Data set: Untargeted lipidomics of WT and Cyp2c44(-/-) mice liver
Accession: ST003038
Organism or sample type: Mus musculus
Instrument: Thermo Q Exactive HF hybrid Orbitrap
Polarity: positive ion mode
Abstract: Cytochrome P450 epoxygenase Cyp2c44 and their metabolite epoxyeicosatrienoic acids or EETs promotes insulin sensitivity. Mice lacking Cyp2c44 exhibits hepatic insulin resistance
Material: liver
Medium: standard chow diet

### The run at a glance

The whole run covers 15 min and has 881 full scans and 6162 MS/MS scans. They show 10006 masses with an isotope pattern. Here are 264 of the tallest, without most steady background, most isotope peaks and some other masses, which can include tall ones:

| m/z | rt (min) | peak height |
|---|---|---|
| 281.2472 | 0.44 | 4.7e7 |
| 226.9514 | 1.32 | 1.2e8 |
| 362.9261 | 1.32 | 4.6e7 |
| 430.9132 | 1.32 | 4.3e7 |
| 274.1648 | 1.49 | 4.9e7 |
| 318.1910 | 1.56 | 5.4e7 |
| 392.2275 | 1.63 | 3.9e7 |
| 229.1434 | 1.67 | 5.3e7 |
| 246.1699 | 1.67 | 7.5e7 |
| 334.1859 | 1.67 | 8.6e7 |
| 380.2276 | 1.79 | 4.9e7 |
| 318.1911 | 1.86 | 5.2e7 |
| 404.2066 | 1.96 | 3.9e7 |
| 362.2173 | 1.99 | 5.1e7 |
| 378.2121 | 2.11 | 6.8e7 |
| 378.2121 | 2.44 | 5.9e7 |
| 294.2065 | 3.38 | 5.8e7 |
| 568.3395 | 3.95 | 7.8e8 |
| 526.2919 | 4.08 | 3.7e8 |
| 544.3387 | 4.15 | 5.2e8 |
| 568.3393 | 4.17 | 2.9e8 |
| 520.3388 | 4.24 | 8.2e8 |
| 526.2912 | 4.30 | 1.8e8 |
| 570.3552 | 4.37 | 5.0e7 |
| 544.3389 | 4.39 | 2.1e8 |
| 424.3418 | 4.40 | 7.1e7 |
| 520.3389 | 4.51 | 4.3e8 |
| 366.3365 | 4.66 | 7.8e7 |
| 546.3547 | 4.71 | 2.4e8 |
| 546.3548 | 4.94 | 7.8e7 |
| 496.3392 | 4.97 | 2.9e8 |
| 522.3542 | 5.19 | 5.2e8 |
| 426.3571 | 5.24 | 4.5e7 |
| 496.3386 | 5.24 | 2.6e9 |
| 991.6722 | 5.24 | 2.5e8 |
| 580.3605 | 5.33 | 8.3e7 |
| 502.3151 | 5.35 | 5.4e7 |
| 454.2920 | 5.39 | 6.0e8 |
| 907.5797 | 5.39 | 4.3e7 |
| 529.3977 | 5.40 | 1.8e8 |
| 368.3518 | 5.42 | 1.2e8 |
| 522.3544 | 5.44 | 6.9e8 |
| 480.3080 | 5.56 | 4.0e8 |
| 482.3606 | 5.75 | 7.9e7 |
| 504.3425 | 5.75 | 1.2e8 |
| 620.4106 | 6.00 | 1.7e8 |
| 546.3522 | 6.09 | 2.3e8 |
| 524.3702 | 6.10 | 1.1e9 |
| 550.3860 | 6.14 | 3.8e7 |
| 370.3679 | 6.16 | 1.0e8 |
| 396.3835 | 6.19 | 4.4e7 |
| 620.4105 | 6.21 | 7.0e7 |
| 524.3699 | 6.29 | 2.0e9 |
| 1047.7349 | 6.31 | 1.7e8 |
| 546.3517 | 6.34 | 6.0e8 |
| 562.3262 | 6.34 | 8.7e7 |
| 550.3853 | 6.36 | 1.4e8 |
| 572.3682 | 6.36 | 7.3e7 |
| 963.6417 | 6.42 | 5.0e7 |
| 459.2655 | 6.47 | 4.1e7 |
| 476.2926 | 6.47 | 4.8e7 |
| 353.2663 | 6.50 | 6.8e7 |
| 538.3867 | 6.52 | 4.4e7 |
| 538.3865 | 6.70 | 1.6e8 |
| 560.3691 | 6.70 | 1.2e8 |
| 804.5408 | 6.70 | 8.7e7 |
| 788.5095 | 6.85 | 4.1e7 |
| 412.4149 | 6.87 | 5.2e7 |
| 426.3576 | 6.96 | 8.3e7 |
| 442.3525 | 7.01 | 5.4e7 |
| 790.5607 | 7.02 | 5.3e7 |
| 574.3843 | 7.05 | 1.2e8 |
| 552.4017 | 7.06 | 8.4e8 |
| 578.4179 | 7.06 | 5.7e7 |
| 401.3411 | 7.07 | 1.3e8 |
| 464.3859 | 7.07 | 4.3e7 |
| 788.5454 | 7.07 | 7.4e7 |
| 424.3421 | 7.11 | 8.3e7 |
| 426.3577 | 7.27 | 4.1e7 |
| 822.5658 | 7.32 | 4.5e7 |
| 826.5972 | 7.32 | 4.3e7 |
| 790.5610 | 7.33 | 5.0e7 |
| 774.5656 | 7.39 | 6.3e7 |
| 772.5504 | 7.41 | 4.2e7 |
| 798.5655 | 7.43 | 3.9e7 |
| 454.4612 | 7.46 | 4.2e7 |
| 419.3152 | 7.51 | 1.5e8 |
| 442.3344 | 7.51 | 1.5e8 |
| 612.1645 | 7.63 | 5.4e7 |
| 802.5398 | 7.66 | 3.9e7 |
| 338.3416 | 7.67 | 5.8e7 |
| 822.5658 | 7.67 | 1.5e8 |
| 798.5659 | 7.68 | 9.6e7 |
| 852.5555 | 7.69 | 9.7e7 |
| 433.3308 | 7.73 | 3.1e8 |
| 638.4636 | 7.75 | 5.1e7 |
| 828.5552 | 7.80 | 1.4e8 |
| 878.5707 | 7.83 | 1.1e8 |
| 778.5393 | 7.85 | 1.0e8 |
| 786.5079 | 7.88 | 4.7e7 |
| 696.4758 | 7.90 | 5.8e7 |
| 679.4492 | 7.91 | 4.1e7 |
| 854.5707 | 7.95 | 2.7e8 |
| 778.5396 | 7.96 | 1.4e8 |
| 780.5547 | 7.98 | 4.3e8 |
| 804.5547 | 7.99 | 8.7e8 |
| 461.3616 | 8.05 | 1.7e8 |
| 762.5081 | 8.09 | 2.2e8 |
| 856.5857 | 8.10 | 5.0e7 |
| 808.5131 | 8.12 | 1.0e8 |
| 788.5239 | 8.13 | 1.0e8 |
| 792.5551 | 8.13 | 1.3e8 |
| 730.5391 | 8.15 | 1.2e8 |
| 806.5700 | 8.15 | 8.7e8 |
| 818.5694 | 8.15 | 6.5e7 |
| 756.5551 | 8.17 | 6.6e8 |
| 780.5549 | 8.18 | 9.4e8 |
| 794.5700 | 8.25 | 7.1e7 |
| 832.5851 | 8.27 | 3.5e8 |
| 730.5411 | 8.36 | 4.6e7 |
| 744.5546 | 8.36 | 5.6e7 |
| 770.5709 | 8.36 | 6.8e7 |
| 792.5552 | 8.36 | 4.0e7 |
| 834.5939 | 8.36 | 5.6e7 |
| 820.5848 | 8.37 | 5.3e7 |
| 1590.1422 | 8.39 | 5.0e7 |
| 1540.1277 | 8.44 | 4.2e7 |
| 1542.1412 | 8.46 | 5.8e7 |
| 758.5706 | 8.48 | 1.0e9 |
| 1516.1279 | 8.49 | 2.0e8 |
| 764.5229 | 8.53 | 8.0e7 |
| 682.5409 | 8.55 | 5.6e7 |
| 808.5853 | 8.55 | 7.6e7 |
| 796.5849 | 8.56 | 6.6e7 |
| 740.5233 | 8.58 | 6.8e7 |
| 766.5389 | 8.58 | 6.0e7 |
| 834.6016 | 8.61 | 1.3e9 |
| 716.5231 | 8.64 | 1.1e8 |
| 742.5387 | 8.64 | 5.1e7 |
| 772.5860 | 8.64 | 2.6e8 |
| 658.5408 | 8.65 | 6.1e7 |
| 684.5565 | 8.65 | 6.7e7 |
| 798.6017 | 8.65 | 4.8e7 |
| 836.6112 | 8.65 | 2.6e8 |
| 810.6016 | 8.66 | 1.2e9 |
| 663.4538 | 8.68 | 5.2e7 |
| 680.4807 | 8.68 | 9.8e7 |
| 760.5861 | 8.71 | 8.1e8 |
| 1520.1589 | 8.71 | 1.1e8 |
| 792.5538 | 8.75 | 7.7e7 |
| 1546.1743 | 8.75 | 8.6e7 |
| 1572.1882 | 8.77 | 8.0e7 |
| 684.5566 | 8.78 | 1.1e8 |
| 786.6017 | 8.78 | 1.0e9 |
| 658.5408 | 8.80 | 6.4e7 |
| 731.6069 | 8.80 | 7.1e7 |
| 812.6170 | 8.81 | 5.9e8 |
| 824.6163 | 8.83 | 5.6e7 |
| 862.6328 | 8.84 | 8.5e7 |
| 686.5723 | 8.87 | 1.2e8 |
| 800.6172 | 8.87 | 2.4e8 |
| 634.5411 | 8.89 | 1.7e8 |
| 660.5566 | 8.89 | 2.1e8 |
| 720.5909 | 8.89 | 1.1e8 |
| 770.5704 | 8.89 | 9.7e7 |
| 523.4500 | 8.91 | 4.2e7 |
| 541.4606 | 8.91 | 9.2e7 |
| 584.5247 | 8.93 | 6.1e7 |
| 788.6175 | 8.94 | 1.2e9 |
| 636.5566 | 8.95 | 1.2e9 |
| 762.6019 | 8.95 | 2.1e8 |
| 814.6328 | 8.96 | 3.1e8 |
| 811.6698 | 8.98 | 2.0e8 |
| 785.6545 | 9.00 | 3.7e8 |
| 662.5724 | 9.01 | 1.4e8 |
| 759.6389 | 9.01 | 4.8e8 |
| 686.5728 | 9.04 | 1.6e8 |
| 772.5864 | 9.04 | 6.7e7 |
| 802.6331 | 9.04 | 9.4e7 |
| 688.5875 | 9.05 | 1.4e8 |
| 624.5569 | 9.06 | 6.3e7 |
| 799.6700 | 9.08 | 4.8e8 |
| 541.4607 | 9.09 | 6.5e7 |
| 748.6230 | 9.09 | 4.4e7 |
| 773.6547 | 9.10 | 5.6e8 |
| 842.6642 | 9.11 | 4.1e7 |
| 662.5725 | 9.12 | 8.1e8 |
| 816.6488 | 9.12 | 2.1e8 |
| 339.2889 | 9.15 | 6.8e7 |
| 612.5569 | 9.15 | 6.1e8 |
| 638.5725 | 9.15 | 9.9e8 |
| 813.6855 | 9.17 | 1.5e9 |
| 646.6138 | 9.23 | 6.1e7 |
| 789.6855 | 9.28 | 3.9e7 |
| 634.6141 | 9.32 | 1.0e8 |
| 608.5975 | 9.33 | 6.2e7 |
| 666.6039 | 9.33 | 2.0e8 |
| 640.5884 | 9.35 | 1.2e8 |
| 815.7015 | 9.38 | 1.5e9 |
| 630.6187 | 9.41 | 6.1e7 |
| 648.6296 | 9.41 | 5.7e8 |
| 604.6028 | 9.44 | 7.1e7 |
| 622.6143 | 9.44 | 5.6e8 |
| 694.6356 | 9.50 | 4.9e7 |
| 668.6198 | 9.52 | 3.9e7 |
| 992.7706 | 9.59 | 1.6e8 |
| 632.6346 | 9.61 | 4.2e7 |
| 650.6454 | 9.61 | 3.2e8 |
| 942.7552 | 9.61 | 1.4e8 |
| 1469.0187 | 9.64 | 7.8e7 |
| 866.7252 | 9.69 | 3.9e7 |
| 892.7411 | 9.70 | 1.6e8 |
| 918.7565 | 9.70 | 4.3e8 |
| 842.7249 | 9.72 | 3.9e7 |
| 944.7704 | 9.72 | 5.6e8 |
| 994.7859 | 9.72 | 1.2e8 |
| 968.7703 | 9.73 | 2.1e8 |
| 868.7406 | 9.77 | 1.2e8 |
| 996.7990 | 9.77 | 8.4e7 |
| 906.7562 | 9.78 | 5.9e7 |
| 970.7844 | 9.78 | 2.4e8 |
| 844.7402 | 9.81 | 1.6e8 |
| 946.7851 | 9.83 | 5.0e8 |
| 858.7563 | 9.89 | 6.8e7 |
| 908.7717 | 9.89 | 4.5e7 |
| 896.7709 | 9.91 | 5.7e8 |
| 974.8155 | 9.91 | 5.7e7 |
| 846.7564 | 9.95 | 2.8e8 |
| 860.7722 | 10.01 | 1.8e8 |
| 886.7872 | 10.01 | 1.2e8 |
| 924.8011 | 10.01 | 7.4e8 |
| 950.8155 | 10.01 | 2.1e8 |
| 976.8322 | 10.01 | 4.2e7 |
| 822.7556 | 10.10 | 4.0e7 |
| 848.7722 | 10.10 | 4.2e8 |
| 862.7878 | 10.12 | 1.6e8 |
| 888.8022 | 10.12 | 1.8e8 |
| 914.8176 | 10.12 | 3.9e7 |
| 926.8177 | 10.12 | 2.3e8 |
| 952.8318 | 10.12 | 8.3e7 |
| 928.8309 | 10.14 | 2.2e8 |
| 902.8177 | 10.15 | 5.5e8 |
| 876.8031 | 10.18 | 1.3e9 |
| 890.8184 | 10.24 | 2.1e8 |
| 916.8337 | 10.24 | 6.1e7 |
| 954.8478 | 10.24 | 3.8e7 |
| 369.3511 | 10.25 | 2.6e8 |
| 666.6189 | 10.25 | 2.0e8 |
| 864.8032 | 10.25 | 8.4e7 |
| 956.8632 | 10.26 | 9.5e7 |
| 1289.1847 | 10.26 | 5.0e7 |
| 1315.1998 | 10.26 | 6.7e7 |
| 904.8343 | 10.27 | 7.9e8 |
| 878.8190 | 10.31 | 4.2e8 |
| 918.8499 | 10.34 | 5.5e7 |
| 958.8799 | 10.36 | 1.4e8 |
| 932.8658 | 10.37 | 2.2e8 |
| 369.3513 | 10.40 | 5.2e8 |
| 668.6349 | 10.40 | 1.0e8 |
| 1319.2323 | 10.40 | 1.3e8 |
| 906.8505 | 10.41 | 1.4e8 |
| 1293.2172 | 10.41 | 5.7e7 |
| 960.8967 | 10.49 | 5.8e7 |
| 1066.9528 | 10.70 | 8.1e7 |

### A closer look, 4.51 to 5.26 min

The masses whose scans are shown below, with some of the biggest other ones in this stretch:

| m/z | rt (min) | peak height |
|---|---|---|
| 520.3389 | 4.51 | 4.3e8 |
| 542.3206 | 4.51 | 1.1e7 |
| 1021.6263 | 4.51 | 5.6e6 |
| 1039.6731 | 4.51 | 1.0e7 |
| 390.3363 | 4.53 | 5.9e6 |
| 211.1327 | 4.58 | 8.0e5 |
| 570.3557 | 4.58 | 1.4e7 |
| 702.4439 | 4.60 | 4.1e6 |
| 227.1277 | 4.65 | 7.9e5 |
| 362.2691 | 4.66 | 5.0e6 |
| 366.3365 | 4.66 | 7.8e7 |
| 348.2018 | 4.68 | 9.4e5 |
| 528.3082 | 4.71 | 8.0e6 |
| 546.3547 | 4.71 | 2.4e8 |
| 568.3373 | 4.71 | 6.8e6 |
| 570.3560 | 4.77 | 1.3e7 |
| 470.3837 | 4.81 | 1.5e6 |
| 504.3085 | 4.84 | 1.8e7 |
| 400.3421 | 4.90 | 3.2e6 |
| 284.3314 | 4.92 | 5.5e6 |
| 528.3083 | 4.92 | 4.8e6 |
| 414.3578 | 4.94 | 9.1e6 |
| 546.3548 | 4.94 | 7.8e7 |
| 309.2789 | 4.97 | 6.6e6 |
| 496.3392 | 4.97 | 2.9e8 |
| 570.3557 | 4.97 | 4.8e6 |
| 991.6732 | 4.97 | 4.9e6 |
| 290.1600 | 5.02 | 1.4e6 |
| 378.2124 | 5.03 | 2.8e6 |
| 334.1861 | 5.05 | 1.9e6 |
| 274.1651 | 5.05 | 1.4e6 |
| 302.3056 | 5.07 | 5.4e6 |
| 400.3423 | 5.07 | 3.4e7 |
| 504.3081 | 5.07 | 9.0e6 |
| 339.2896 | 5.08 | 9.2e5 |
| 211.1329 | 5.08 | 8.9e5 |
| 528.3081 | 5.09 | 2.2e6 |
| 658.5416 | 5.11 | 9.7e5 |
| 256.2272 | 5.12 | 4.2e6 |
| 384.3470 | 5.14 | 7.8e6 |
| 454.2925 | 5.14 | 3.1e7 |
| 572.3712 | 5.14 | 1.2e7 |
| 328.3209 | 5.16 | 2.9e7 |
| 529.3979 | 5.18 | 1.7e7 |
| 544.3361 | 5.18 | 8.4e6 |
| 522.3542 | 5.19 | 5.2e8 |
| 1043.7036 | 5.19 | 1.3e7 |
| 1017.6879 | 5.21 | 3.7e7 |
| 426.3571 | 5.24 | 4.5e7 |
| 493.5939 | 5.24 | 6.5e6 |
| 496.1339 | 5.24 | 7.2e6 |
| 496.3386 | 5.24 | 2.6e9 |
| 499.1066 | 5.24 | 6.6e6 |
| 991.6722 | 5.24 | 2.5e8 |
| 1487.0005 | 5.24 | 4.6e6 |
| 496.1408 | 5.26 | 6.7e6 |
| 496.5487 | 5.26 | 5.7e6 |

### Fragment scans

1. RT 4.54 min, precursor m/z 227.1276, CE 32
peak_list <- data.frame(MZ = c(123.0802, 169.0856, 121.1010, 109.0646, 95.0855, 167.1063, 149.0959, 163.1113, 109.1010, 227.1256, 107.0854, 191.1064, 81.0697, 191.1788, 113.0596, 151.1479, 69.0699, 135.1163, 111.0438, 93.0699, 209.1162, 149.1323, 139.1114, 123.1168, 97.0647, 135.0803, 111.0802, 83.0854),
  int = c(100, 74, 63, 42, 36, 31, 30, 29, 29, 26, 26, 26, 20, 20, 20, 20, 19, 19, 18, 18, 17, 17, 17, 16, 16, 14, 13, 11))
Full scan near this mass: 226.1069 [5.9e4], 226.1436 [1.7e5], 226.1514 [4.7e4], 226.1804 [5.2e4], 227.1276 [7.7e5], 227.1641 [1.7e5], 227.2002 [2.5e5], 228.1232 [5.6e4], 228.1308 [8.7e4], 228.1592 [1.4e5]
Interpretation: Ion formula C12H19O4+; adduct and structure open. (p = 0.99).
Annotated peaks: 227.1256 = C12H19O4+ (precursor) | 209.1162 = C12H17O3+ (loss of H2O) | 191.1064 = C12H15O2+ (loss of 2 H2O) | 169.0856 = C9H13O3+ (loss of C3H6O) | 167.1063 = C10H15O2+ (loss of C2H4O2) | 163.1113 = C11H15O+ (loss of CH2O2 + H2O) | 149.1323 = C11H17+ (loss of CH2O4) | 149.0959 = C10H13O+ (loss of C2H6O3) | 139.1114 = C9H15O+ (loss of C3H4O3) | 135.1163 = C10H15+ (loss of C2H4O4) | 135.0803 = C9H11O+ (loss of C3H8O3) | 113.0596 = C6H9O2+ (loss of C6H10O2) | 111.0802 = C7H11O+ (loss of C5H8O3) | 111.0438 = C6H7O2+ (loss of C6H12O2) | 109.1010 = C8H13+ (loss of C4H6O4) | 109.0646 = C7H9O+ (loss of C5H10O3) | 107.0854 = C8H11+ (loss of C4H8O4) | 97.0647 = C6H9O+ (loss of C6H10O3) | 95.0855 = C7H11+ (loss of C5H8O4) | 93.0699 = C7H9+ (loss of C5H10O4) | 83.0854 = C6H11+ (loss of C6H8O4) | 81.0697 = C6H9+ (loss of C6H10O4) | 69.0699 = C5H9+ (loss of C7H10O4)

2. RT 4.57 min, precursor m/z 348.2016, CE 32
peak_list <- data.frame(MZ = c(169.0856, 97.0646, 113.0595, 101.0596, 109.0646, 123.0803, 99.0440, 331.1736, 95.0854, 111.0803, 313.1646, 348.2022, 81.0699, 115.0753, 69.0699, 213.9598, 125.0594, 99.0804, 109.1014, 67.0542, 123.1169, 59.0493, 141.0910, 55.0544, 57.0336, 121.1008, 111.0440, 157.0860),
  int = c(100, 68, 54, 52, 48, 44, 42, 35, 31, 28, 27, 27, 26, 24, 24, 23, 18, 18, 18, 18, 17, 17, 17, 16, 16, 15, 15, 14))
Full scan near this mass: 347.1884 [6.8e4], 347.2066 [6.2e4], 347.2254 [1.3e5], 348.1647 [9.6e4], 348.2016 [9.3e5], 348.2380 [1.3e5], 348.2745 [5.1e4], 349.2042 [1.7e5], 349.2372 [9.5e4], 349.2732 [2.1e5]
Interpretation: C16H30NO7+; most likely C16H26O7 as [M+NH4]+. No structure assigned. (p = 0.95).
Annotated peaks: 348.2022 = C16H30NO7+ (precursor) | 331.1736 = C16H27O7+ (loss of NH3) | 313.1646 = C16H25O6+ (loss of H2O + NH3) | 169.0856 = C9H13O3+ (loss of C7H17NO4) | 157.0860 = C8H13O3+ (loss of C8H17NO4) | 141.0910 = C8H13O2+ | 125.0594 = C7H9O2+ | 115.0753 = C6H11O2+ | 113.0595 = C6H9O2+ | 111.0803 = C7H11O+ | 111.0440 = C6H7O2+ | 109.1014 = C8H13+ | 109.0646 = C7H9O+ | 101.0596 = C5H9O2+ | 99.0804 = C6H11O+ | 99.0440 = C5H7O2+ | 97.0646 = C6H9O+ | 95.0854 = C7H11+ | 81.0699 = C6H9+ | 69.0699 = C5H9+ | 67.0542 = C5H7+ | 59.0493 = C3H7O+ | 57.0336 = C3H5O+ | 55.0544 = C4H7+

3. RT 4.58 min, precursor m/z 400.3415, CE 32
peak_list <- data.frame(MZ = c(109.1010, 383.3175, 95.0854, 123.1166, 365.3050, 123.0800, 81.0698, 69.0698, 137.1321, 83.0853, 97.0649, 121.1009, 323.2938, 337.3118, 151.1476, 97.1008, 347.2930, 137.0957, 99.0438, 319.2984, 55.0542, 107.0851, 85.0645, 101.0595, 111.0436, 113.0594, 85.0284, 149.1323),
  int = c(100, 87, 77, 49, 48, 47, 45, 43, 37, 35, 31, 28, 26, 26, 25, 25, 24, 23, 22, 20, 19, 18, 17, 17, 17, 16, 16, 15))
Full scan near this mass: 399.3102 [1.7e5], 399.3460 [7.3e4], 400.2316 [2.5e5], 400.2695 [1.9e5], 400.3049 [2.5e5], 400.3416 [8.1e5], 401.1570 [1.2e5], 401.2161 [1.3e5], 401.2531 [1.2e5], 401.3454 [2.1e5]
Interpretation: C23H46NO4+; most likely C23H42O4 as [M+NH4]+. No structure assigned. (p = 0.98).
Annotated peaks: 365.3050 = C23H41O3+ (loss of H2O + NH3) | 347.2930 = C23H39O2+ (loss of 2 H2O + NH3) | 323.2938 = C21H39O2+ (loss of C2H7NO2) | 319.2984 = C22H39O+ | 151.1476 = C11H19+ | 149.1323 = C11H17+ | 137.1321 = C10H17+ | 137.0957 = C9H13O+ | 113.0594 = C6H9O2+ | 111.0436 = C6H7O2+ | 109.1010 = C8H13+ | 107.0851 = C8H11+ | 101.0595 = C5H9O2+ | 99.0438 = C5H7O2+ | 97.1008 = C7H13+ | 97.0649 = C6H9O+ | 95.0854 = C7H11+ | 85.0645 = C5H9O+ | 85.0284 = C4H5O2+ | 83.0853 = C6H11+ | 81.0698 = C6H9+ | 69.0698 = C5H9+ | 55.0542 = C4H7+

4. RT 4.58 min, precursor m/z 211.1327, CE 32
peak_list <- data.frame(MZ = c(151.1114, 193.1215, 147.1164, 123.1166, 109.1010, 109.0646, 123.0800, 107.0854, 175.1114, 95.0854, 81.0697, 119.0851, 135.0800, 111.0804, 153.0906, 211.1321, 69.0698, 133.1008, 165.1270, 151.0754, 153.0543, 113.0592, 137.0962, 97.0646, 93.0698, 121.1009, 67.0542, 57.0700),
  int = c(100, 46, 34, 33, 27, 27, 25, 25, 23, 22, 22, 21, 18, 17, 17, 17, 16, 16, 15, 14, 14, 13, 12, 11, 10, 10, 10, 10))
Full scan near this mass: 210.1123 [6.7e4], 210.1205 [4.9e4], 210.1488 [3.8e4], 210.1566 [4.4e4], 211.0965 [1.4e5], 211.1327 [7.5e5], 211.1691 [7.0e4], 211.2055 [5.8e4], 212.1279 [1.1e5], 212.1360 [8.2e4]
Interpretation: Ion formula C12H19O3+; adduct and structure open. (p = 1.00).
Annotated peaks: 211.1321 = C12H19O3+ (precursor) | 193.1215 = C12H17O2+ (loss of H2O) | 175.1114 = C12H15O+ (loss of 2 H2O) | 165.1270 = C11H17O+ (loss of CH2O2) | 153.0906 = C9H13O2+ (loss of C3H6O) | 153.0543 = C8H9O3+ (loss of C4H10) | 151.1114 = C10H15O+ (loss of C2H4O2) | 151.0754 = C9H11O2+ (loss of C3H8O) | 147.1164 = C11H15+ (loss of CH2O2 + H2O) | 137.0962 = C9H13O+ (loss of C3H6O2) | 135.0800 = C9H11O+ (loss of C3H8O2) | 133.1008 = C10H13+ (loss of C2H6O3) | 119.0851 = C9H11+ (loss of C3H8O3) | 113.0592 = C6H9O2+ (loss of C6H10O) | 111.0804 = C7H11O+ (loss of C5H8O2) | 109.1010 = C8H13+ (loss of C4H6O3) | 109.0646 = C7H9O+ (loss of C5H10O2) | 107.0854 = C8H11+ (loss of C4H8O3) | 97.0646 = C6H9O+ (loss of C6H10O2) | 95.0854 = C7H11+ (loss of C5H8O3) | 93.0698 = C7H9+ (loss of C5H10O3) | 81.0697 = C6H9+ (loss of C6H10O3) | 69.0698 = C5H9+ (loss of C7H10O3) | 67.0542 = C5H7+ (loss of C7H12O3) | 57.0700 = C4H9+ (loss of C8H10O3)

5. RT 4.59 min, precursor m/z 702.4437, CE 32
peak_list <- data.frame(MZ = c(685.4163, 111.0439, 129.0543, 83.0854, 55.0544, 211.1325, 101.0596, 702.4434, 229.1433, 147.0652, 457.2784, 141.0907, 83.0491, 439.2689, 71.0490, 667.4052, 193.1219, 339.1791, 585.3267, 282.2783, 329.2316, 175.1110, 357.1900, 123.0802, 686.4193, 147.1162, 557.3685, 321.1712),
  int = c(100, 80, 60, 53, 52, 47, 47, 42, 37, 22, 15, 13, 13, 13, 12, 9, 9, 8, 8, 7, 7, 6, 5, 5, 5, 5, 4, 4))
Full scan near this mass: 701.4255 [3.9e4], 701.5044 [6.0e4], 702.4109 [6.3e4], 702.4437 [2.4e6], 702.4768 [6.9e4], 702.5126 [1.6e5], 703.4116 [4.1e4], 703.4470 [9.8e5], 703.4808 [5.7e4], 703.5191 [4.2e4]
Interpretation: Neutral losses: NH3 to 685.4163. Ranked ion formulas (unconfirmed): C36H64NO12+, score 0.58. Top candidate: [M+NH4]+ of C36H60O12. If C36H64NO12+: assigned ions: 685.4163 C36H61O12+, 667.4052 C36H59O11+, 585.3267 C30H49O11+, 557.3685 C30H53O9+, 457.2784 C24H41O8+, 439.2689 C24H39O7+, 357.1900 C18H29O7+, 339.1791 C18H27O6+, 329.2316 C18H33O5+, 282.2783 C18H36NO+, 229.1433 C12H21O4+, 211.1325 C12H19O3+, 193.1219 C12H17O2+, 175.1110 C12H15O+, 147.1162 C11H15+, 147.0652 C6H11O4+, 141.0907 C8H13O2+, 129.0543 C6H9O3+, 111.0439 C6H7O2+, 101.0596 C5H9O2+, 83.0854 C6H11+, 83.0491 C5H7O+, 71.0490 C4H7O+, 55.0544 C4H7+. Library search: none.

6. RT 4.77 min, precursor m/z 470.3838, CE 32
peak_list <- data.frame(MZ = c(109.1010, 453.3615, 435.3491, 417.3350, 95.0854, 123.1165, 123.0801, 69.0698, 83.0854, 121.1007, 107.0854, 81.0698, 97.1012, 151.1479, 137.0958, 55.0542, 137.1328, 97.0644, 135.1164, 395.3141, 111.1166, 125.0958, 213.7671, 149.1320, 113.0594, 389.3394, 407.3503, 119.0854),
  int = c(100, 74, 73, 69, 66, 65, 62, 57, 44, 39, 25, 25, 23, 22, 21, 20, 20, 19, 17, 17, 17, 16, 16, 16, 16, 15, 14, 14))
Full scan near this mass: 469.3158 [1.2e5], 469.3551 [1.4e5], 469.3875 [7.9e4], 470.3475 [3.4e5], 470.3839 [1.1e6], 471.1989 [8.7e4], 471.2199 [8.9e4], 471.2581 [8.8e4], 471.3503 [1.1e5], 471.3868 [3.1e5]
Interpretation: C27H52NO5+; most likely C27H48O5 as [M+NH4]+. No structure assigned. (p = 0.83).
Annotated peaks: 417.3350 = C27H45O3+ (loss of 2 H2O + NH3) | 407.3503 = C26H47O3+ (loss of CH5NO2) | 395.3141 = C24H43O4+ (loss of C3H9NO) | 389.3394 = C26H45O2+ | 151.1479 = C11H19+ | 149.1320 = C11H17+ | 137.1328 = C10H17+ | 137.0958 = C9H13O+ | 135.1164 = C10H15+ | 125.0958 = C8H13O+ | 119.0854 = C9H11+ | 113.0594 = C6H9O2+ | 111.1166 = C8H15+ | 109.1010 = C8H13+ | 107.0854 = C8H11+ | 97.1012 = C7H13+ | 97.0644 = C6H9O+ | 95.0854 = C7H11+ | 83.0854 = C6H11+ | 81.0698 = C6H9+ | 69.0698 = C5H9+ | 55.0542 = C4H7+

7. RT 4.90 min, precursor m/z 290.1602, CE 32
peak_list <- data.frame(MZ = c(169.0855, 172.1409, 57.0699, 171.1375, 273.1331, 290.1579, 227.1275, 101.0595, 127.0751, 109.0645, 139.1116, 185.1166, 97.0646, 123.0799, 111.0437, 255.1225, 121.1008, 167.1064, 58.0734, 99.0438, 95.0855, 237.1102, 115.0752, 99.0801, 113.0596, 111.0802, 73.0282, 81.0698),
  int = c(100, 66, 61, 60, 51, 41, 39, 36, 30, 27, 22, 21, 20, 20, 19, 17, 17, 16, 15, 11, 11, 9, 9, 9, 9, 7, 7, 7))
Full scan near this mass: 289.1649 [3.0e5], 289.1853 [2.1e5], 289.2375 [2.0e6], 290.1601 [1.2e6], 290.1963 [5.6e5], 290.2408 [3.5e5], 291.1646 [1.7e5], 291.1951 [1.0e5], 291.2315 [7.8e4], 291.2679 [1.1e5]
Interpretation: Ion formula probably C13H24NO6+. (p = 0.80).
Annotated peaks: 290.1579 = C13H24NO6+ (precursor) | 273.1331 = C13H21O6+ (loss of NH3) | 255.1225 = C13H19O5+ (loss of H2O + NH3) | 237.1102 = C13H17O4+ (loss of 2 H2O + NH3) | 227.1275 = C12H19O4+ (loss of CH5NO2) | 185.1166 = C10H17O3+ (loss of C3H7NO3) | 171.1375 = C10H19O2+ (loss of C3H5NO4) | 169.0855 = C9H13O3+ (loss of C4H11NO3) | 167.1064 = C10H15O2+ (loss of C3H9NO4) | 139.1116 = C9H15O+ (loss of C4H9NO5) | 127.0751 = C7H11O2+ (loss of C6H13NO4) | 115.0752 = C6H11O2+ (loss of C7H13NO4) | 113.0596 = C6H9O2+ (loss of C7H15NO4) | 111.0802 = C7H11O+ (loss of C6H13NO5) | 111.0437 = C6H7O2+ (loss of C7H17NO4) | 109.0645 = C7H9O+ (loss of C6H15NO5) | 101.0595 = C5H9O2+ (loss of C8H15NO4) | 99.0801 = C6H11O+ (loss of C7H13NO5) | 99.0438 = C5H7O2+ (loss of C8H17NO4) | 97.0646 = C6H9O+ (loss of C7H15NO5) | 95.0855 = C7H11+ (loss of C6H13NO6) | 81.0698 = C6H9+ | 73.0282 = C3H5O2+ | 57.0699 = C4H9+

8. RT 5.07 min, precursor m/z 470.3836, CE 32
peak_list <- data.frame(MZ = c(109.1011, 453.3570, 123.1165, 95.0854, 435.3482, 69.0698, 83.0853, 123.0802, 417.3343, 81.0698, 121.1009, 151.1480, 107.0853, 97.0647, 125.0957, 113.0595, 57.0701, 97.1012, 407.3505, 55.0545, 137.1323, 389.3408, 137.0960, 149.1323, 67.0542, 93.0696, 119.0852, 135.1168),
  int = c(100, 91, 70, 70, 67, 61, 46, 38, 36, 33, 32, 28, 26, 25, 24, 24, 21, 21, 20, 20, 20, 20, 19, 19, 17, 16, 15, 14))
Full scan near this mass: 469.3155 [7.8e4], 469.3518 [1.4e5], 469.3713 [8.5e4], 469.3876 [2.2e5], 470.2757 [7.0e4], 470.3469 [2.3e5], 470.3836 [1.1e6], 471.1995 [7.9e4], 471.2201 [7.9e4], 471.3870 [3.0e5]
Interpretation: C27H52NO5+; most likely C27H48O5 as [M+NH4]+. No structure assigned. (p = 0.82).
Annotated peaks: 453.3570 = C27H49O5+ (loss of NH3) | 435.3482 = C27H47O4+ (loss of H2O + NH3) | 417.3343 = C27H45O3+ (loss of 2 H2O + NH3) | 407.3505 = C26H47O3+ (loss of CH5NO2) | 389.3408 = C26H45O2+ | 151.1480 = C11H19+ | 149.1323 = C11H17+ | 137.1323 = C10H17+ | 137.0960 = C9H13O+ | 135.1168 = C10H15+ | 125.0957 = C8H13O+ | 119.0852 = C9H11+ | 113.0595 = C6H9O2+ | 109.1011 = C8H13+ | 107.0853 = C8H11+ | 97.1012 = C7H13+ | 97.0647 = C6H9O+ | 95.0854 = C7H11+ | 93.0696 = C7H9+ | 83.0853 = C6H11+ | 81.0698 = C6H9+ | 69.0698 = C5H9+ | 67.0542 = C5H7+ | 57.0701 = C4H9+ | 55.0545 = C4H7+

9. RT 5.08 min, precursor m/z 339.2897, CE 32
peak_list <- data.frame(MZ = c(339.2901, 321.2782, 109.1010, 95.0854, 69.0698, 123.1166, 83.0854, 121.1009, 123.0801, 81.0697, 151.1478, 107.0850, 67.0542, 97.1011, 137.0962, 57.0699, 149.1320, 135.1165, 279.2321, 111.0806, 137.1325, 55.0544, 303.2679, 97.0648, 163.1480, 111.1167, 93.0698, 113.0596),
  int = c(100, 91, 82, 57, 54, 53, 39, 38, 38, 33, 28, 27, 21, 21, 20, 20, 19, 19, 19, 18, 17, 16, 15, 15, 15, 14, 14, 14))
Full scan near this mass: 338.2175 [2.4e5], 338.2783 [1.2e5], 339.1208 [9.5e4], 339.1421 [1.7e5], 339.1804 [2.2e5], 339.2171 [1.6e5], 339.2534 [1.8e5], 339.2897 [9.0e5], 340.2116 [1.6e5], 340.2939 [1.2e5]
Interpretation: Ion formula C21H39O3+; adduct and structure open. (p = 1.00). Class: Fatty Acyls.
Annotated peaks: 339.2901 = C21H39O3+ (precursor) | 321.2782 = C21H37O2+ (loss of H2O) | 303.2679 = C21H35O+ (loss of 2 H2O) | 279.2321 = C18H31O2+ (loss of C3H8O) | 163.1480 = C12H19+ (loss of C9H20O3) | 151.1478 = C11H19+ (loss of C10H20O3) | 149.1320 = C11H17+ (loss of C10H22O3) | 137.1325 = C10H17+ | 137.0962 = C9H13O+ | 135.1165 = C10H15+ | 113.0596 = C6H9O2+ | 111.1167 = C8H15+ | 111.0806 = C7H11O+ | 109.1010 = C8H13+ | 107.0850 = C8H11+ | 97.1011 = C7H13+ | 97.0648 = C6H9O+ | 95.0854 = C7H11+ | 93.0698 = C7H9+ | 83.0854 = C6H11+ | 81.0697 = C6H9+ | 69.0698 = C5H9+ | 67.0542 = C5H7+ | 57.0699 = C4H9+ | 55.0544 = C4H7+

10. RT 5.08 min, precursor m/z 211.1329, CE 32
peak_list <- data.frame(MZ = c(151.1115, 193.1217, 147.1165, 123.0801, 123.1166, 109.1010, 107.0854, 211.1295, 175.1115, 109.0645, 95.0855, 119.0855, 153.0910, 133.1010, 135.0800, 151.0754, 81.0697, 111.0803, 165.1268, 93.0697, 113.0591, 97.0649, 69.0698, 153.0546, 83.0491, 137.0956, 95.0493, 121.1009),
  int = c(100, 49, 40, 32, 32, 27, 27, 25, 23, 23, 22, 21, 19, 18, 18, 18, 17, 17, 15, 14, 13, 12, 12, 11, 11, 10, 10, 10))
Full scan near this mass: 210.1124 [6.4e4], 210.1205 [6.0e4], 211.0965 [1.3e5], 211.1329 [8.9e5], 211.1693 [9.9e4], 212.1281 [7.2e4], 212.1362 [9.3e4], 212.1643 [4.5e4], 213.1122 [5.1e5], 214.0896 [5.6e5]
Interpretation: Ion formula C12H19O3+; adduct and structure open. (p = 1.00).
Annotated peaks: 193.1217 = C12H17O2+ (loss of H2O) | 175.1115 = C12H15O+ (loss of 2 H2O) | 165.1268 = C11H17O+ (loss of CH2O2) | 153.0910 = C9H13O2+ (loss of C3H6O) | 153.0546 = C8H9O3+ (loss of C4H10) | 151.1115 = C10H15O+ (loss of C2H4O2) | 151.0754 = C9H11O2+ (loss of C3H8O) | 147.1165 = C11H15+ (loss of CH2O2 + H2O) | 137.0956 = C9H13O+ (loss of C3H6O2) | 135.0800 = C9H11O+ (loss of C3H8O2) | 133.1010 = C10H13+ (loss of C2H6O3) | 119.0855 = C9H11+ (loss of C3H8O3) | 113.0591 = C6H9O2+ (loss of C6H10O) | 111.0803 = C7H11O+ (loss of C5H8O2) | 109.1010 = C8H13+ (loss of C4H6O3) | 109.0645 = C7H9O+ (loss of C5H10O2) | 107.0854 = C8H11+ (loss of C4H8O3) | 97.0649 = C6H9O+ (loss of C6H10O2) | 95.0855 = C7H11+ (loss of C5H8O3) | 95.0493 = C6H7O+ (loss of C6H12O2) | 93.0697 = C7H9+ (loss of C5H10O3) | 83.0491 = C5H7O+ (loss of C7H12O2) | 81.0697 = C6H9+ (loss of C6H10O3) | 69.0698 = C5H9+ (loss of C7H10O3)

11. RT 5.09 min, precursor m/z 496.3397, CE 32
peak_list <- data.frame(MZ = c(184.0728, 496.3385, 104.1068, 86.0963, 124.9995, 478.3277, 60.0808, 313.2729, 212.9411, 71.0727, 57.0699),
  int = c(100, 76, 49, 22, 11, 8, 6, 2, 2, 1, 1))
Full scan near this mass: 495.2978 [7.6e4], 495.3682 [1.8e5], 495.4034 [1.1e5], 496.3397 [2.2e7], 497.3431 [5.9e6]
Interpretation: Fragments are those of a lysophosphatidylcholine. Mass fits LPC 16:0, C24H50NO7P, as [M+H]+. The spectrum gives chain length, not branching or attachment site.
Annotated peaks: 496.3385 = C24H51NO7P+ (precursor) | 478.3277 = C24H49NO6P+ (loss of H2O) | 184.0728 = C5H15NO4P+ | 124.9995 = C2H6O4P+ | 104.1068 = C5H14NO+ | 86.0963 = C5H12N+ | 60.0808 = C3H10N+

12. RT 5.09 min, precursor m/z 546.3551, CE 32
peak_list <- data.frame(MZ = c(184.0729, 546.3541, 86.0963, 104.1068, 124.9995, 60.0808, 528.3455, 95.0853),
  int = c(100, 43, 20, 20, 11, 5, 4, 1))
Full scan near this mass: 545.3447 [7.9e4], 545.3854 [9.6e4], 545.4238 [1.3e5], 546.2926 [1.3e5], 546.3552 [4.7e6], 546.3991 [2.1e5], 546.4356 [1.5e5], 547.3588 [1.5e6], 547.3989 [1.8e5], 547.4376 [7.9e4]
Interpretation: Lipid: LPC 20:3 (C28H52NO7P, [M+H]+). Double-bond position and branching are not determined.
Annotated peaks: 546.3541 = C28H53NO7P+ (precursor) | 184.0729 = C5H15NO4P+ | 124.9995 = C2H6O4P+ | 104.1068 = C5H14NO+ | 86.0963 = C5H12N+ | 60.0808 = C3H10N+

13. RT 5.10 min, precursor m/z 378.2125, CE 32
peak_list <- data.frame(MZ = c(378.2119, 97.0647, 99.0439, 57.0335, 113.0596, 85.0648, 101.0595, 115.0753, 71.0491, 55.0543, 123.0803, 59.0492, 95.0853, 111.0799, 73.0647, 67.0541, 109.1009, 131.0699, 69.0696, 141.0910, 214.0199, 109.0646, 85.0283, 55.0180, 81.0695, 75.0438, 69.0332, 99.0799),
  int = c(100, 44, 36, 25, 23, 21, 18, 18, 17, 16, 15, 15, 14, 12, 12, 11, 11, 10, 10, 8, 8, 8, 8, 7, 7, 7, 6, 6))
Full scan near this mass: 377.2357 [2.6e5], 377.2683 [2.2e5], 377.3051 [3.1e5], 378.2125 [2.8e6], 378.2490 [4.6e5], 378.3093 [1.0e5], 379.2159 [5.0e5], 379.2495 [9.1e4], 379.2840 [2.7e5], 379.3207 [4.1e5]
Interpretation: Ion formula C17H32NO8+; adduct and structure open. (p = 0.91).
Ranked candidates for C17H28O8 [M+NH4]+: C(OCC(COCC1CO1)(COCC1CO1)COCC1CO1)C1CO1, p=0.12 | something else, p=0.88
Annotated peaks: 378.2119 = C17H32NO8+ (precursor) | 141.0910 = C8H13O2+ | 131.0699 = C6H11O3+ | 115.0753 = C6H11O2+ | 113.0596 = C6H9O2+ | 111.0799 = C7H11O+ | 109.1009 = C8H13+ | 109.0646 = C7H9O+ | 101.0595 = C5H9O2+ | 99.0799 = C6H11O+ | 99.0439 = C5H7O2+ | 97.0647 = C6H9O+ | 95.0853 = C7H11+ | 85.0648 = C5H9O+ | 85.0283 = C4H5O2+ | 81.0695 = C6H9+ | 75.0438 = C3H7O2+ | 73.0647 = C4H9O+ | 71.0491 = C4H7O+ | 69.0696 = C5H9+ | 69.0332 = C4H5O+ | 67.0541 = C5H7+ | 59.0492 = C3H7O+ | 57.0335 = C3H5O+ | 55.0543 = C4H7+ | 55.0180 = C3H3O+

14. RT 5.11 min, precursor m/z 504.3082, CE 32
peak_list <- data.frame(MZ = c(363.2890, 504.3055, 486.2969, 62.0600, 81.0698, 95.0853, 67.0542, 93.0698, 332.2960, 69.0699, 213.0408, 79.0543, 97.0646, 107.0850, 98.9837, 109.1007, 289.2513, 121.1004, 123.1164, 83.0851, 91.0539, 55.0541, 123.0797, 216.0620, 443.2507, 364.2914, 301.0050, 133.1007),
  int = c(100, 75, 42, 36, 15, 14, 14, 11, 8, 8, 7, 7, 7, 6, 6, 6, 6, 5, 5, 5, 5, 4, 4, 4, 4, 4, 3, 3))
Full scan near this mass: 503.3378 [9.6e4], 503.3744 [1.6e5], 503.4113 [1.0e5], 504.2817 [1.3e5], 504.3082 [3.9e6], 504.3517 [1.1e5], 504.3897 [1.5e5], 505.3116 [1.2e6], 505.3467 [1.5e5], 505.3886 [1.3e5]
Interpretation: Level 3: LPE 20:3 | C25H46NO7P | [M+H]+.
Annotated peaks: 504.3055 = C25H47NO7P+ (precursor) | 486.2969 = C25H45NO6P+ (loss of H2O) | 363.2890 = C23H39O3+ (loss of C2H8NO4P) | 332.2960 = C22H38NO+ (loss of C3H9O6P) | 289.2513 = C20H33O+ | 109.1007 = C8H13+ | 107.0850 = C8H11+ | 98.9837 = H4O4P+ | 97.0646 = C6H9O+ | 95.0853 = C7H11+ | 93.0698 = C7H9+ | 91.0539 = C7H7+ | 83.0851 = C6H11+ | 81.0698 = C6H9+ | 79.0543 = C6H7+ | 69.0699 = C5H9+ | 67.0542 = C5H7+ | 62.0600 = C2H8NO+ | 55.0541 = C4H7+

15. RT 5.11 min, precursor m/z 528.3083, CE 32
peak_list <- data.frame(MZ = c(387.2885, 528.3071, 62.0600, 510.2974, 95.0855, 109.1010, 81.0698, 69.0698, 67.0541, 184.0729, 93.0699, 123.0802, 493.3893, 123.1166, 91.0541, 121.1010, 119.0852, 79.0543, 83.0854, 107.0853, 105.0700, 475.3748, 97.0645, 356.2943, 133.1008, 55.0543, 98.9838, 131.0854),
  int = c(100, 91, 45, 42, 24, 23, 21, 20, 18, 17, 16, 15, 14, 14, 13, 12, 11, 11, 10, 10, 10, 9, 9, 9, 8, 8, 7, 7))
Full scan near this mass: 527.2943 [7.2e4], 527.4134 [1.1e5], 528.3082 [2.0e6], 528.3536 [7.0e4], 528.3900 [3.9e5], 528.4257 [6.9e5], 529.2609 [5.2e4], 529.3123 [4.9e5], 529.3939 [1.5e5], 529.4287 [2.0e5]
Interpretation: Ion formula probably C27H47NO7P+. (p = 0.89). Class: Glycerophospholipids.
Annotated peaks: 528.3071 = C27H47NO7P+ (precursor) | 510.2974 = C27H45NO6P+ (loss of H2O) | 387.2885 = C25H39O3+ (loss of C2H8NO4P) | 356.2943 = C24H38NO+ (loss of C3H9O6P) | 184.0729 = C5H15NO4P+ | 133.1008 = C10H13+ | 131.0854 = C10H11+ | 119.0852 = C9H11+ | 109.1010 = C8H13+ | 107.0853 = C8H11+ | 105.0700 = C8H9+ | 98.9838 = H4O4P+ | 97.0645 = C6H9O+ | 95.0855 = C7H11+ | 93.0699 = C7H9+ | 91.0541 = C7H7+ | 83.0854 = C6H11+ | 81.0698 = C6H9+ | 79.0543 = C6H7+ | 69.0698 = C5H9+ | 67.0541 = C5H7+ | 62.0600 = C2H8NO+ | 55.0543 = C4H7+

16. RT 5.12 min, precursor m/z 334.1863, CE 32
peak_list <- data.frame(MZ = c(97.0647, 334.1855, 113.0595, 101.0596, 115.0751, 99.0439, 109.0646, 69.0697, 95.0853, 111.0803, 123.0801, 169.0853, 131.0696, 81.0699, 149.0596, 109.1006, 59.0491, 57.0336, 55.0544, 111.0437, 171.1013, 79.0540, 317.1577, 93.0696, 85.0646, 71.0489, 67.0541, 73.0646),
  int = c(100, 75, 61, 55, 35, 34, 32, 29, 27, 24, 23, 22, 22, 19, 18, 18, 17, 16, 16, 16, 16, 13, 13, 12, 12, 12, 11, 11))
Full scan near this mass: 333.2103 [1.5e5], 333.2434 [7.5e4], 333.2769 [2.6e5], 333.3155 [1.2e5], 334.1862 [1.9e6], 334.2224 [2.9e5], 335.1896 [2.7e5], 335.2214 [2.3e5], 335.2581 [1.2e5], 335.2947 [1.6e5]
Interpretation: C15H28NO7+; most likely C15H24O7 as [M+NH4]+. No structure assigned. (p = 0.90).
Annotated peaks: 334.1855 = C15H28NO7+ (precursor) | 317.1577 = C15H25O7+ (loss of NH3) | 171.1013 = C9H15O3+ (loss of C6H13NO4) | 169.0853 = C9H13O3+ (loss of C6H15NO4) | 149.0596 = C9H9O2+ | 131.0696 = C6H11O3+ | 115.0751 = C6H11O2+ | 113.0595 = C6H9O2+ | 111.0803 = C7H11O+ | 111.0437 = C6H7O2+ | 109.1006 = C8H13+ | 109.0646 = C7H9O+ | 101.0596 = C5H9O2+ | 99.0439 = C5H7O2+ | 97.0647 = C6H9O+ | 95.0853 = C7H11+ | 93.0696 = C7H9+ | 85.0646 = C5H9O+ | 81.0699 = C6H9+ | 79.0540 = C6H7+ | 73.0646 = C4H9O+ | 71.0489 = C4H7O+ | 69.0697 = C5H9+ | 67.0541 = C5H7+ | 59.0491 = C3H7O+ | 57.0336 = C3H5O+ | 55.0544 = C4H7+

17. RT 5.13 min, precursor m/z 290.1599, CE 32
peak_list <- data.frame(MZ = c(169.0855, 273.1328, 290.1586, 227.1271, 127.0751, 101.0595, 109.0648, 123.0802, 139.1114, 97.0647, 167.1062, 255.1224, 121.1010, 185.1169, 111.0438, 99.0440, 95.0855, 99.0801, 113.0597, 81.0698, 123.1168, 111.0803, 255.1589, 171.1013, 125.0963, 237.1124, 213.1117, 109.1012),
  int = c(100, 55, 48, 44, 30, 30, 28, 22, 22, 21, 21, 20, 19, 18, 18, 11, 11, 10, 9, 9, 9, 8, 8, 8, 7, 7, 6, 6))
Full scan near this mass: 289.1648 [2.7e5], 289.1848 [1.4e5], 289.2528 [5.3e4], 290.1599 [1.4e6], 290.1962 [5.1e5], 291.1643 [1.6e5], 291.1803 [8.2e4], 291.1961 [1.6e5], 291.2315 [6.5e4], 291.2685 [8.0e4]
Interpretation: Ion formula C13H24NO6+; adduct and structure open. (p = 0.98).
Annotated peaks: 290.1586 = C13H24NO6+ (precursor) | 273.1328 = C13H21O6+ (loss of NH3) | 255.1224 = C13H19O5+ (loss of H2O + NH3) | 237.1124 = C13H17O4+ (loss of 2 H2O + NH3) | 227.1271 = C12H19O4+ (loss of CH5NO2) | 213.1117 = C11H17O4+ (loss of C2H7NO2) | 185.1169 = C10H17O3+ (loss of C3H7NO3) | 171.1013 = C9H15O3+ (loss of C4H9NO3) | 169.0855 = C9H13O3+ (loss of C4H11NO3) | 167.1062 = C10H15O2+ (loss of C3H9NO4) | 139.1114 = C9H15O+ (loss of C4H9NO5) | 127.0751 = C7H11O2+ (loss of C6H13NO4) | 125.0963 = C8H13O+ (loss of C5H11NO5) | 113.0597 = C6H9O2+ (loss of C7H15NO4) | 111.0803 = C7H11O+ (loss of C6H13NO5) | 111.0438 = C6H7O2+ (loss of C7H17NO4) | 109.1012 = C8H13+ (loss of C5H11NO6) | 109.0648 = C7H9O+ (loss of C6H15NO5) | 101.0595 = C5H9O2+ (loss of C8H15NO4) | 99.0801 = C6H11O+ (loss of C7H13NO5) | 99.0440 = C5H7O2+ (loss of C8H17NO4) | 97.0647 = C6H9O+ (loss of C7H15NO5) | 95.0855 = C7H11+ (loss of C6H13NO6) | 81.0698 = C6H9+

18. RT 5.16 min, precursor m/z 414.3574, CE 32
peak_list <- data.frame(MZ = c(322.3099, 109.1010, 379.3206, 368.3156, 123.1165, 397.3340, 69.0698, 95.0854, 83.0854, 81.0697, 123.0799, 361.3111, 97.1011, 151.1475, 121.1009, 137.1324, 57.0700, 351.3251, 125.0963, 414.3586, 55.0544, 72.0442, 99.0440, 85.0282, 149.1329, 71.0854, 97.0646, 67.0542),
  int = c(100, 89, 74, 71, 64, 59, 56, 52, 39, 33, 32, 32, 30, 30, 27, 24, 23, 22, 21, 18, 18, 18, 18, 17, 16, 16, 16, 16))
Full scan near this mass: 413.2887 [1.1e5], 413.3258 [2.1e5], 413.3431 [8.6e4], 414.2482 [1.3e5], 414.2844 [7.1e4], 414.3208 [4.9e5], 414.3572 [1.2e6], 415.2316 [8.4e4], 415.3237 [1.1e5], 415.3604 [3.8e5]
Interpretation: Ion formula C24H48NO4+; adduct and structure open. (p = 0.99).
Annotated peaks: 414.3586 = C24H48NO4+ (precursor) | 379.3206 = C24H43O3+ (loss of H2O + NH3) | 368.3156 = C22H42NO3+ (loss of C2H6O) | 361.3111 = C24H41O2+ (loss of 2 H2O + NH3) | 351.3251 = C23H43O2+ (loss of CH5NO2) | 322.3099 = C21H40NO+ (loss of C3H8O3) | 151.1475 = C11H19+ | 149.1329 = C11H17+ | 137.1324 = C10H17+ | 125.0963 = C8H13O+ | 109.1010 = C8H13+ | 99.0440 = C5H7O2+ | 97.1011 = C7H13+ | 97.0646 = C6H9O+ | 95.0854 = C7H11+ | 85.0282 = C4H5O2+ | 83.0854 = C6H11+ | 81.0697 = C6H9+ | 71.0854 = C5H11+ | 69.0698 = C5H9+ | 67.0542 = C5H7+ | 57.0700 = C4H9+ | 55.0544 = C4H7+

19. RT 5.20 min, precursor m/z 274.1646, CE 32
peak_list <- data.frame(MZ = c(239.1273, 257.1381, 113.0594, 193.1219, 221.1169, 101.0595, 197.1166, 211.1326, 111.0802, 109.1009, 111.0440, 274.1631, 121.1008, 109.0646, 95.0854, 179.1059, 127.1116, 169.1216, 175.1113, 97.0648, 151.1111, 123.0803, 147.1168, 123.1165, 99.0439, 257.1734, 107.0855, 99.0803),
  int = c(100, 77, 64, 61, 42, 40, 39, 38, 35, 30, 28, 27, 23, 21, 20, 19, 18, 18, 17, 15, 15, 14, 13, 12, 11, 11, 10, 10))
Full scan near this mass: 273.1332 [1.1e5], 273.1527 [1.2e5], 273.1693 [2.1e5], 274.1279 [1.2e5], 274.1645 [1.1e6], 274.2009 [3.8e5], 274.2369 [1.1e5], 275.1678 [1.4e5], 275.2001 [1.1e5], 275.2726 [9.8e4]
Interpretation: Ion formula C13H24NO5+; adduct and structure open. (p = 1.00).
Annotated peaks: 274.1631 = C13H24NO5+ (precursor) | 257.1381 = C13H21O5+ (loss of NH3) | 239.1273 = C13H19O4+ (loss of H2O + NH3) | 221.1169 = C13H17O3+ (loss of 2 H2O + NH3) | 211.1326 = C12H19O3+ (loss of CH5NO2) | 197.1166 = C11H17O3+ (loss of C2H7NO2) | 193.1219 = C12H17O2+ | 179.1059 = C11H15O2+ | 175.1113 = C12H15O+ | 169.1216 = C10H17O2+ (loss of C3H7NO3) | 151.1111 = C10H15O+ (loss of C3H9NO4) | 147.1168 = C11H15+ | 127.1116 = C8H15O+ (loss of C5H9NO4) | 113.0594 = C6H9O2+ (loss of C7H15NO3) | 111.0802 = C7H11O+ (loss of C6H13NO4) | 111.0440 = C6H7O2+ (loss of C7H17NO3) | 109.1009 = C8H13+ (loss of C5H11NO5) | 109.0646 = C7H9O+ (loss of C6H15NO4) | 107.0855 = C8H11+ (loss of C5H13NO5) | 101.0595 = C5H9O2+ (loss of C8H15NO3) | 99.0803 = C6H11O+ (loss of C7H13NO4) | 99.0439 = C5H7O2+ (loss of C8H17NO3) | 97.0648 = C6H9O+ (loss of C7H15NO4) | 95.0854 = C7H11+ (loss of C6H13NO5)

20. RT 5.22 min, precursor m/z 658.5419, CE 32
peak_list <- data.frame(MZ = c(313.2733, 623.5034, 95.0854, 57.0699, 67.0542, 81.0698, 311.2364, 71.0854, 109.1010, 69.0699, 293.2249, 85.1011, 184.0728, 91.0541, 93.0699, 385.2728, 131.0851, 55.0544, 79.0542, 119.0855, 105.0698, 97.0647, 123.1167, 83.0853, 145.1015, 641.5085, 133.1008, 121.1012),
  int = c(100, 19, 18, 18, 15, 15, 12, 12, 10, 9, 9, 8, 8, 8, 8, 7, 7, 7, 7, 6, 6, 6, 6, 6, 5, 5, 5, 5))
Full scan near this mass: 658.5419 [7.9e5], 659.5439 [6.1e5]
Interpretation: Lipid: DG 16:0_22:6 (C41H68O5, [M+NH4]+).
Annotated peaks: 623.5034 = C41H67O4+ (loss of H2O + NH3) | 385.2728 = C25H37O3+ | 313.2733 = C19H37O3+ | 311.2364 = C22H31O+ | 293.2249 = C22H29+ | 145.1015 = C11H13+ | 133.1008 = C10H13+ | 131.0851 = C10H11+ | 119.0855 = C9H11+ | 109.1010 = C8H13+ | 105.0698 = C8H9+ | 97.0647 = C6H9O+ | 95.0854 = C7H11+ | 93.0699 = C7H9+ | 91.0541 = C7H7+ | 85.1011 = C6H13+ | 83.0853 = C6H11+ | 81.0698 = C6H9+ | 79.0542 = C6H7+ | 71.0854 = C5H11+ | 69.0699 = C5H9+ | 67.0542 = C5H7+ | 57.0699 = C4H9+ | 55.0544 = C4H7+

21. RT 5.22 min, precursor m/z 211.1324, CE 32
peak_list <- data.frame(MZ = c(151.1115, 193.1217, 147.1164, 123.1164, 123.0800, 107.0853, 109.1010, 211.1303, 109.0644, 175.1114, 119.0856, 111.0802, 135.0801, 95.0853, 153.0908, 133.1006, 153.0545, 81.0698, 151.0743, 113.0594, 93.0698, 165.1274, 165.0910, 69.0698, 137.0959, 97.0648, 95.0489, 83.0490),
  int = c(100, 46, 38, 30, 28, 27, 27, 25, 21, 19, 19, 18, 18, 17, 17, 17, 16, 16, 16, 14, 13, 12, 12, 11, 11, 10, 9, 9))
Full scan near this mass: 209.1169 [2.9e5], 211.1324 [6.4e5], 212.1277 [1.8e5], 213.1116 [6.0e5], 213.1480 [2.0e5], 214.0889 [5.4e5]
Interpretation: Ion formula C12H19O3+; adduct and structure open. (p = 1.00).
Annotated peaks: 211.1303 = C12H19O3+ (precursor) | 193.1217 = C12H17O2+ (loss of H2O) | 175.1114 = C12H15O+ (loss of 2 H2O) | 165.1274 = C11H17O+ (loss of CH2O2) | 165.0910 = C10H13O2+ (loss of C2H6O) | 153.0908 = C9H13O2+ (loss of C3H6O) | 153.0545 = C8H9O3+ (loss of C4H10) | 151.1115 = C10H15O+ (loss of C2H4O2) | 151.0743 = C9H11O2+ (loss of C3H8O) | 147.1164 = C11H15+ (loss of CH2O2 + H2O) | 137.0959 = C9H13O+ (loss of C3H6O2) | 135.0801 = C9H11O+ (loss of C3H8O2) | 133.1006 = C10H13+ (loss of C2H6O3) | 119.0856 = C9H11+ (loss of C3H8O3) | 113.0594 = C6H9O2+ (loss of C6H10O) | 111.0802 = C7H11O+ (loss of C5H8O2) | 109.1010 = C8H13+ (loss of C4H6O3) | 109.0644 = C7H9O+ (loss of C5H10O2) | 107.0853 = C8H11+ (loss of C4H8O3) | 97.0648 = C6H9O+ (loss of C6H10O2) | 95.0853 = C7H11+ (loss of C5H8O3) | 95.0489 = C6H7O+ (loss of C6H12O2) | 93.0698 = C7H9+ (loss of C5H10O3) | 83.0490 = C5H7O+ (loss of C7H12O2) | 81.0698 = C6H9+ (loss of C6H10O3) | 69.0698 = C5H9+ (loss of C7H10O3)

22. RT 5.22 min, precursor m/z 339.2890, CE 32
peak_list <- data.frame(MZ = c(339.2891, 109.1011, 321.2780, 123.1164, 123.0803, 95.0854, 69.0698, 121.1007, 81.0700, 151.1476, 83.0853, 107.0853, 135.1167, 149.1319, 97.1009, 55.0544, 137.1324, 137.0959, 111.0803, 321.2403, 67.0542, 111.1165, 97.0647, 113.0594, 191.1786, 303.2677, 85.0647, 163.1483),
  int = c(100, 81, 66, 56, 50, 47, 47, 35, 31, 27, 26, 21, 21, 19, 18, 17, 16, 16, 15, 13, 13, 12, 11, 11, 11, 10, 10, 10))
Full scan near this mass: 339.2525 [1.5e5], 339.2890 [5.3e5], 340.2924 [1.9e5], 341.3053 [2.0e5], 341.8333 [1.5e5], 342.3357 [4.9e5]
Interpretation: Ion formula C21H39O3+; adduct and structure open. (p = 0.99).
Annotated peaks: 339.2891 = C21H39O3+ (precursor) | 321.2780 = C21H37O2+ (loss of H2O) | 303.2677 = C21H35O+ (loss of 2 H2O) | 191.1786 = C14H23+ (loss of C7H16O3) | 163.1483 = C12H19+ (loss of C9H20O3) | 151.1476 = C11H19+ (loss of C10H20O3) | 149.1319 = C11H17+ (loss of C10H22O3) | 137.1324 = C10H17+ | 137.0959 = C9H13O+ | 135.1167 = C10H15+ | 113.0594 = C6H9O2+ | 111.1165 = C8H15+ | 111.0803 = C7H11O+ | 109.1011 = C8H13+ | 107.0853 = C8H11+ | 97.1009 = C7H13+ | 97.0647 = C6H9O+ | 95.0854 = C7H11+ | 85.0647 = C5H9O+ | 83.0853 = C6H11+ | 81.0700 = C6H9+ | 69.0698 = C5H9+ | 67.0542 = C5H7+ | 55.0544 = C4H7+

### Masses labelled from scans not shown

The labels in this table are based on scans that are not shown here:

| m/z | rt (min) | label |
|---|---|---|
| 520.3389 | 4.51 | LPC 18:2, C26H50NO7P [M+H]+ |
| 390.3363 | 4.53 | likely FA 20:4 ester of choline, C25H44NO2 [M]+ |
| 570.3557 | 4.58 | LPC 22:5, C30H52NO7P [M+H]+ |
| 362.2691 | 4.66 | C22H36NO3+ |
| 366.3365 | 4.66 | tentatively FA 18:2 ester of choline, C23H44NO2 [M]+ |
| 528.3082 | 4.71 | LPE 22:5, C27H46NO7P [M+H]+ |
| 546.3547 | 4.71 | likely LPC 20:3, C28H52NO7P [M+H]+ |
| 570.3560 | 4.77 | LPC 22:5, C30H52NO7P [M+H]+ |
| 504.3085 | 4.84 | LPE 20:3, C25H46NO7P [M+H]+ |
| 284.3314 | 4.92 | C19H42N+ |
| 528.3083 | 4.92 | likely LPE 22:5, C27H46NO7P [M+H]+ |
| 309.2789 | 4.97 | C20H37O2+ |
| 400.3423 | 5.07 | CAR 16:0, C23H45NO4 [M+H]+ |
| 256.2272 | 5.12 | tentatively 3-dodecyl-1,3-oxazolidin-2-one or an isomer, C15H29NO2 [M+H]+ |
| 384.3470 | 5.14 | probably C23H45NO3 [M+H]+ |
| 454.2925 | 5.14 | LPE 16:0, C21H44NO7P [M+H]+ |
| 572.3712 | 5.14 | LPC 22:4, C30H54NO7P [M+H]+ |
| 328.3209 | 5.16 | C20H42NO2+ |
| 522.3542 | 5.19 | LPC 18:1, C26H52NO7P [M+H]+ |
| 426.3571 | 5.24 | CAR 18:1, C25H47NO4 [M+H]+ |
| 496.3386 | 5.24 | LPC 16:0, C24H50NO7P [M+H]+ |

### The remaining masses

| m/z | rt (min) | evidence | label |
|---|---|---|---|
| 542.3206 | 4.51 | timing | probably [M+Na]+ of the molecule that gives 520.3389 (LPC 18:2) |
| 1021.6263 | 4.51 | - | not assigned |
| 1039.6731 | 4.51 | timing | probably [2M+H]+ of the molecule that gives 520.3389 (LPC 18:2) |
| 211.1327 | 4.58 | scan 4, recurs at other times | C12H19O3+ (perhaps background, or a peak's tail) |
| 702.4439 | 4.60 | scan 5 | not assigned |
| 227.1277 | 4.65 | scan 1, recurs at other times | C12H19O4+ (perhaps background, or a peak's tail) |
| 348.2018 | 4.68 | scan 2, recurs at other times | probably C16H26O7 [M+NH4]+ (perhaps background, or a peak's tail) |
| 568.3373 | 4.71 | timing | probably [M+Na]+ of the molecule that gives 546.3547 (likely LPC 20:3) |
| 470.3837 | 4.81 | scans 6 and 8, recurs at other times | probably C27H48O5 [M+NH4]+ (perhaps background, or a peak's tail) |
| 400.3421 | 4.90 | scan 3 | probably C23H42O4 [M+NH4]+ |
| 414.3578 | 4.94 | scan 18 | C24H48NO4+ |
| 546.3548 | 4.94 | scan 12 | LPC 20:3, C28H52NO7P [M+H]+ |
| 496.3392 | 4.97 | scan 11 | LPC 16:0, C24H50NO7P [M+H]+ |
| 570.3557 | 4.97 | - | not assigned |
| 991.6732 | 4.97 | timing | probably [2M+H]+ of the molecule that gives 496.3392 (LPC 16:0) |
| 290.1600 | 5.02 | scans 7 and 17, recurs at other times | tentatively C13H24NO6+ (perhaps background, or a peak's tail) |
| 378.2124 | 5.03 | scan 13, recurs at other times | C17H32NO8+ (perhaps background, or a peak's tail) |
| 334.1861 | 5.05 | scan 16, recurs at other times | probably C15H24O7 [M+NH4]+ (perhaps background, or a peak's tail) |
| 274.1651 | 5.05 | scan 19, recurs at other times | C13H24NO5+ (perhaps background, or a peak's tail) |
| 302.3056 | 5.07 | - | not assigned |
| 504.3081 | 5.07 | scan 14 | LPE 20:3, C25H46NO7P [M+H]+ |
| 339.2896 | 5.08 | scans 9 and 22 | C21H39O3+ |
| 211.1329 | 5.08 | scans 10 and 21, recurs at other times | C12H19O3+ (perhaps background, or a peak's tail) |
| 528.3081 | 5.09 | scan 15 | tentatively C27H47NO7P+ |
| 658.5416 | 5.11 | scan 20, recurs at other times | DG 16:0_22:6, C41H68O5 [M+NH4]+ (perhaps background, or a peak's tail) |
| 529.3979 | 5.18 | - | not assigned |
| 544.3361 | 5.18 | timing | probably [M+Na]+ of the molecule that gives 522.3542 (LPC 18:1) |
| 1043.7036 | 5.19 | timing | probably [2M+H]+ of the molecule that gives 522.3542 (LPC 18:1) |
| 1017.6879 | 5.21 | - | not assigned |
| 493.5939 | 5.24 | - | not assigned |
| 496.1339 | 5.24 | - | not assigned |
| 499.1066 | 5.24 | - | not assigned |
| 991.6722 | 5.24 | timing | probably [2M+H]+ of the molecule that gives 496.3386 (LPC 16:0) |
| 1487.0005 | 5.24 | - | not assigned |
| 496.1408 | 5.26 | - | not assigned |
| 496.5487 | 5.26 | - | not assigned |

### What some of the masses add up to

- At 4.51 min, 3 masses probably come from one molecule, LPC 18:2 (C26H50NO7P): 520.3389 [M+H]+, 542.3206 [M+Na]+ and 1039.6731 [2M+H]+.
- At 4.71 min, 2 masses probably come from one molecule, likely LPC 20:3 (C28H52NO7P): 546.3547 [M+H]+ and 568.3373 [M+Na]+.
- At 4.97 min, 2 masses probably come from one molecule, LPC 16:0 (C24H50NO7P): 496.3392 [M+H]+ and 991.6732 [2M+H]+.
- At 5.19 min, 3 masses probably come from one molecule, LPC 18:1 (C26H52NO7P): 522.3542 [M+H]+, 544.3361 [M+Na]+ and 1043.7036 [2M+H]+.
- At 5.24 min, 2 masses probably come from one molecule, LPC 16:0 (C24H50NO7P): 496.3386 [M+H]+ and 991.6722 [2M+H]+.